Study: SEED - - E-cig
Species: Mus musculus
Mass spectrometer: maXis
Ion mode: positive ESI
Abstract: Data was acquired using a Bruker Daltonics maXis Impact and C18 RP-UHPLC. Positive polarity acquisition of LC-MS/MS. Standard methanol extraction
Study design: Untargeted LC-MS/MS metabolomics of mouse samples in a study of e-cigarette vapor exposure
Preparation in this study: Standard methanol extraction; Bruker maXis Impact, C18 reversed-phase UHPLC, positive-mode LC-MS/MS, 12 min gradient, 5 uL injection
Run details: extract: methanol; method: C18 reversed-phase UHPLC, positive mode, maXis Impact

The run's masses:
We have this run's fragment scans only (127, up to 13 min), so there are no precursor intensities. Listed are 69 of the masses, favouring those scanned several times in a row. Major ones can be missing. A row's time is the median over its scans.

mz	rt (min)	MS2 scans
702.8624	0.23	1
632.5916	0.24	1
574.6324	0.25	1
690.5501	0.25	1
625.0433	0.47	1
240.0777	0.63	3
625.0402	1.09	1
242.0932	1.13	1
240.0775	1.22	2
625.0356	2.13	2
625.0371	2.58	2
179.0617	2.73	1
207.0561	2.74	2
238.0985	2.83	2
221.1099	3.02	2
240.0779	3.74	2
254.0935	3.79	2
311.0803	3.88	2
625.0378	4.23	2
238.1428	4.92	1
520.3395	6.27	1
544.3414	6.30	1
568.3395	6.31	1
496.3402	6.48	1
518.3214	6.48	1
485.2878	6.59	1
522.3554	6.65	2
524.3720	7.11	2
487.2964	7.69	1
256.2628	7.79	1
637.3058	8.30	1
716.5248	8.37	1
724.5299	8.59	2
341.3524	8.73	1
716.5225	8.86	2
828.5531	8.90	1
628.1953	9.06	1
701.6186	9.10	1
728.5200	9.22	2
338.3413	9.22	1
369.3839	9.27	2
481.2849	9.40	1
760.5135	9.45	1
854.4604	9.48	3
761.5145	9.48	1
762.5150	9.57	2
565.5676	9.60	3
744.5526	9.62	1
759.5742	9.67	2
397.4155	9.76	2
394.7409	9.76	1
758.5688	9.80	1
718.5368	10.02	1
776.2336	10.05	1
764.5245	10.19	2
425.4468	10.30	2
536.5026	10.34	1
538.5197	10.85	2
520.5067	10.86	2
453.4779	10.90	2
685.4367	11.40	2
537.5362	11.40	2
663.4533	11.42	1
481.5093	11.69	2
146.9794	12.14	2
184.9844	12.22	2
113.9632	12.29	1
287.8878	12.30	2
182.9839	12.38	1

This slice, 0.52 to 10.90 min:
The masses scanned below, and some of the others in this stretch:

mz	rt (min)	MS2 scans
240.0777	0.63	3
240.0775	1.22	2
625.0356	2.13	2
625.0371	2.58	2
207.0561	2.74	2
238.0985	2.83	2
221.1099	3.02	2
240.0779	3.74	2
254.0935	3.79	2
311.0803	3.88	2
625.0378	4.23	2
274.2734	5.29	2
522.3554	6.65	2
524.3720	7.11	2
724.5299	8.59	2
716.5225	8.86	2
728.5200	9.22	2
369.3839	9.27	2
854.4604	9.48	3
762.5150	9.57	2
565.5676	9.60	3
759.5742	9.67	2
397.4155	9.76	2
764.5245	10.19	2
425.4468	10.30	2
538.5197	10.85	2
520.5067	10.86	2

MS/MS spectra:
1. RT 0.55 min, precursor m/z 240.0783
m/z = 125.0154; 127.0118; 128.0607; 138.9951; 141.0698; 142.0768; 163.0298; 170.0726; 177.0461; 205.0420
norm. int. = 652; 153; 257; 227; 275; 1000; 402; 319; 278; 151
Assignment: Likely formula C12H14ClNO2 ([M+H]+, ion C12H15ClNO2+).
Fragment ions: 205.0420: C12H10ClO+ loss of H2O + NH3 | 177.0461: C11H10Cl+ loss of CH5NO2 | 170.0726: C9H13ClN+ loss of C3H2O2 | 163.0298: C10H8Cl+ loss of C2H7NO2 | 142.0768: C11H10+• | 141.0698: C11H9+ | 138.9951: C7H4ClO+ loss of C5H11NO | 128.0607: C10H8+• | 125.0154: C7H6Cl+ loss of C5H9NO2
Chance of each structure for C12H14ClNO2 [M+H]+: Hydroxynorketamine, NC1(c2ccccc2Cl)CCCC(O)C1=O 25% | 2-[2-(4-chlorophenyl)pyrrolidin-3-yl]acetic acid, O=C(O)CC1CCNC1c1ccc(Cl)cc1 3% | other 72%

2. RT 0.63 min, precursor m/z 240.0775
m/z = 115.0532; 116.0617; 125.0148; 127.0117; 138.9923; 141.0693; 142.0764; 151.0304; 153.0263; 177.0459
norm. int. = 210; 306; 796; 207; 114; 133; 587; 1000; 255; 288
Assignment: Ion formula C12H15ClNO2+; adduct and structure open. Likely class: Benzene and substituted derivatives.
Fragment ions: 177.0459: C11H10Cl+ loss of CH5NO2 | 151.0304: C9H8Cl+ loss of C3H7NO2 | 142.0764: C11H10+• | 141.0693: C11H9+ | 125.0148: C7H6Cl+ loss of C5H9NO2 | 116.0617: C9H8+• | 115.0532: C9H7+ loss of C3H8ClNO2

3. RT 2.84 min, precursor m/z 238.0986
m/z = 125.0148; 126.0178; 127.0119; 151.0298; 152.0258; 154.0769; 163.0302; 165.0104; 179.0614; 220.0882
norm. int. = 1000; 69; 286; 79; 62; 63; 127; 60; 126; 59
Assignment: Ion formula C13H17ClNO+; adduct and structure open. Likely class: Benzene and substituted derivatives.
Fragment ions: 220.0882: C13H15ClN+ loss of H2O | 179.0614: C11H12Cl+ loss of C2H5NO | 165.0104: C9H6ClO+ loss of C4H11N | 163.0302: C10H8Cl+ loss of C3H9NO | 152.0258: C8H7ClN+ loss of C5H10O | 151.0298: C9H8Cl+ loss of C4H9NO | 125.0148: C7H6Cl+ loss of C6H11NO

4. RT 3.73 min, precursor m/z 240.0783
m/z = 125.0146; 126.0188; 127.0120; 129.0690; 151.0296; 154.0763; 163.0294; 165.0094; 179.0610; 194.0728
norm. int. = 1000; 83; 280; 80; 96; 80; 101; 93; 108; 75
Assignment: Ion formula C12H15ClNO2+; adduct and structure open. Likely class: Benzene and substituted derivatives.
Fragment ions: 194.0728: C11H13ClN+ loss of CH2O2 | 179.0610: C11H12Cl+ loss of CH3NO2 | 165.0094: C9H6ClO+ loss of C3H9NO | 163.0294: C10H8Cl+ loss of C2H7NO2 | 151.0296: C9H8Cl+ loss of C3H7NO2 | 129.0690: C10H9+ loss of C2H6ClNO2 | 125.0146: C7H6Cl+ loss of C5H9NO2

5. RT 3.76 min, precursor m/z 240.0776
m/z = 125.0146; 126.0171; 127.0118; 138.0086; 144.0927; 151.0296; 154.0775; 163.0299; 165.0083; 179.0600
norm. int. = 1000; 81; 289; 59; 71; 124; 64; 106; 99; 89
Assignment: Ion formula C12H15ClNO2+; adduct and structure open. Likely class: Benzene and substituted derivatives.
Fragment ions: 163.0299: C10H8Cl+ loss of C2H7NO2 | 151.0296: C9H8Cl+ loss of C3H7NO2 | 125.0146: C7H6Cl+ loss of C5H9NO2

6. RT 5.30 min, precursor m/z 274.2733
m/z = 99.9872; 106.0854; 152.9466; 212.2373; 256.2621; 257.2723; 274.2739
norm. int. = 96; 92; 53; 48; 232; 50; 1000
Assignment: Ion formula C16H36NO2+; adduct and structure open.
Fragment ions: 274.2739: precursor | 256.2621: C16H34NO+ loss of H2O | 212.2373: C14H30N+ loss of C2H6O2 | 106.0854: C4H12NO2+ loss of C12H24
Chance of each structure: Palmitic acid, CCCCCCCCCCCCCCCC(=O)O as [M+NH4]+ 7% | Lauryldiethanolamine, CCCCCCCCCCCCN(CCO)CCO as [M+H]+ 4% | other 89%

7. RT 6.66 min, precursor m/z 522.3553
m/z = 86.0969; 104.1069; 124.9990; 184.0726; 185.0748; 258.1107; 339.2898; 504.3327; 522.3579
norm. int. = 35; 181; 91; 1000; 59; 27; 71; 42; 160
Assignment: lysophosphatidylcholine; LPC 18:1; C26H52NO7P; [M+H]+.
Fragment ions: 522.3579: precursor | 339.2898: C21H39O3+ loss of C5H14NO4P | 184.0726: C5H15NO4P+ | 124.9990: C2H6O4P+ | 104.1069: C5H14NO+

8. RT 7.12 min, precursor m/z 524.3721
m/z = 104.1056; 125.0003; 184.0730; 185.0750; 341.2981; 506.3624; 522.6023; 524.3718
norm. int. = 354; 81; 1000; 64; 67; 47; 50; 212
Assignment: lysophosphatidylcholine; LPC 18:0; C26H54NO7P; [M+H]+. Branching and the place of the chain on the backbone are not determined.
Fragment ions: 524.3718: precursor | 506.3624: C26H53NO6P+ loss of H2O | 184.0730: C5H15NO4P+ | 125.0003: C2H6O4P+ | 104.1056: C5H14NO+

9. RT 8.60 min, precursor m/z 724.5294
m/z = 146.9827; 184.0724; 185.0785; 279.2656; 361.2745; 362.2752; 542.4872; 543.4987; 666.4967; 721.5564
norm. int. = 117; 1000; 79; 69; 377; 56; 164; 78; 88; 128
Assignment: Ion formula C41H75NO7P+; adduct and structure open. Likely class: Glycerophospholipids.
Fragment ions: 361.2745: C23H37O3+ | 279.2656: C19H35O+ | 184.0724: C5H15NO4P+ | 146.9827: C4H4O4P+

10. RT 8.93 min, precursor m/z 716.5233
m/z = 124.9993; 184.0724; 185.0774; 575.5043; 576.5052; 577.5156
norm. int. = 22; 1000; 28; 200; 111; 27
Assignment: Ion formula C39H75NO8P+; adduct and structure open. Likely class: Glycerophospholipids.
Fragment ions: 575.5043: C37H67O4+ loss of C2H8NO4P | 184.0724: C5H15NO4P+

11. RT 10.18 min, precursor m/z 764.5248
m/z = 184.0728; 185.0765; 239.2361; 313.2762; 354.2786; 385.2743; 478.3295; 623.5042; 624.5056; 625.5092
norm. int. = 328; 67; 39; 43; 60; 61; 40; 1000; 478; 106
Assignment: Ion formula C43H75NO8P+; adduct and structure open. Likely class: Glycerophospholipids.
Fragment ions: 623.5042: C41H67O4+ loss of C2H8NO4P | 385.2743: C25H37O3+ | 354.2786: C24H36NO+ | 184.0728: C5H15NO4P+

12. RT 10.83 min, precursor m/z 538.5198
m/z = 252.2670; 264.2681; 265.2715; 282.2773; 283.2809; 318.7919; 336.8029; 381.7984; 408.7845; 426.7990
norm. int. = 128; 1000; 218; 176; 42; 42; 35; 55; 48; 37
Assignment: Cer 18:1;O2/16:0, C34H67NO3, [M+H]+; ceramide by its class-specific fragments.
Fragment ions: 282.2773: C18H36NO+ | 264.2681: C18H34N+ | 252.2670: C17H34N+

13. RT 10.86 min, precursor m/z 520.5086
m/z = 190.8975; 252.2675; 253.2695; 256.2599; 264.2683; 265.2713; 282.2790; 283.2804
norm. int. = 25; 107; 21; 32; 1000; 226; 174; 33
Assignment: Elutes with scan 12, and the two masses fit one molecule, C34H67NO3, as [M+H]+ there and [M+H-H2O]+ here. Level 3: Cer 18:1;O2/16:0 | C34H67NO3 | [M+H-H2O]+.
Fragment ions: 282.2790: C18H36NO+ | 264.2683: C18H34N+ | 252.2675: C17H34N+

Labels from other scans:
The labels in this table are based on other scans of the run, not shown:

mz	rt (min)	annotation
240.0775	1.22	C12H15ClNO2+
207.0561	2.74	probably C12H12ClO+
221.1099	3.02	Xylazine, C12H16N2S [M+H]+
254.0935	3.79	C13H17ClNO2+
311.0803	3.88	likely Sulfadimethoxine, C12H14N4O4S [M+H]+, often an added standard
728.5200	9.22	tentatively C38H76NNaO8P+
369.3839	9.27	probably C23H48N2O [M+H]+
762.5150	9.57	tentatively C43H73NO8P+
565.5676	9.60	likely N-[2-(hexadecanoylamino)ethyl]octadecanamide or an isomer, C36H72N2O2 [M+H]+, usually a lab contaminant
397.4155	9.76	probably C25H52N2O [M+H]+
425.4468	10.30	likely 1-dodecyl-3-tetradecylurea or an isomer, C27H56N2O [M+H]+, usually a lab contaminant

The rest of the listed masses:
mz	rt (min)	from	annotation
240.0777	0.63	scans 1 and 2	probably C12H14ClNO2 [M+H]+
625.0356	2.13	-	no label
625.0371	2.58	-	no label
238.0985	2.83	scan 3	C13H17ClNO+
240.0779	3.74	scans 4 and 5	C12H15ClNO2+
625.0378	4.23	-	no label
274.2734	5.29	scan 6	C16H36NO2+
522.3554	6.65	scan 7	LPC 18:1, C26H52NO7P [M+H]+
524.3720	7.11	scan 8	LPC 18:0, C26H54NO7P [M+H]+
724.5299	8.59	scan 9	C41H75NO7P+
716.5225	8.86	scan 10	C39H75NO8P+
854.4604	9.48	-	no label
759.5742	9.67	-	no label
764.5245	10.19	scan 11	C43H75NO8P+
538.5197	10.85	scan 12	Cer 18:1;O2/16:0, C34H67NO3 [M+H]+
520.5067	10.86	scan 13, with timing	probably [M+H-H2O]+ of the molecule that gives 538.5197 (Cer 18:1;O2/16:0)

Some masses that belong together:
- At 10.85 min, 2 masses probably come from one molecule, Cer 18:1;O2/16:0 (C34H67NO3): 538.5197 [M+H]+ and 520.5067 [M+H-H2O]+.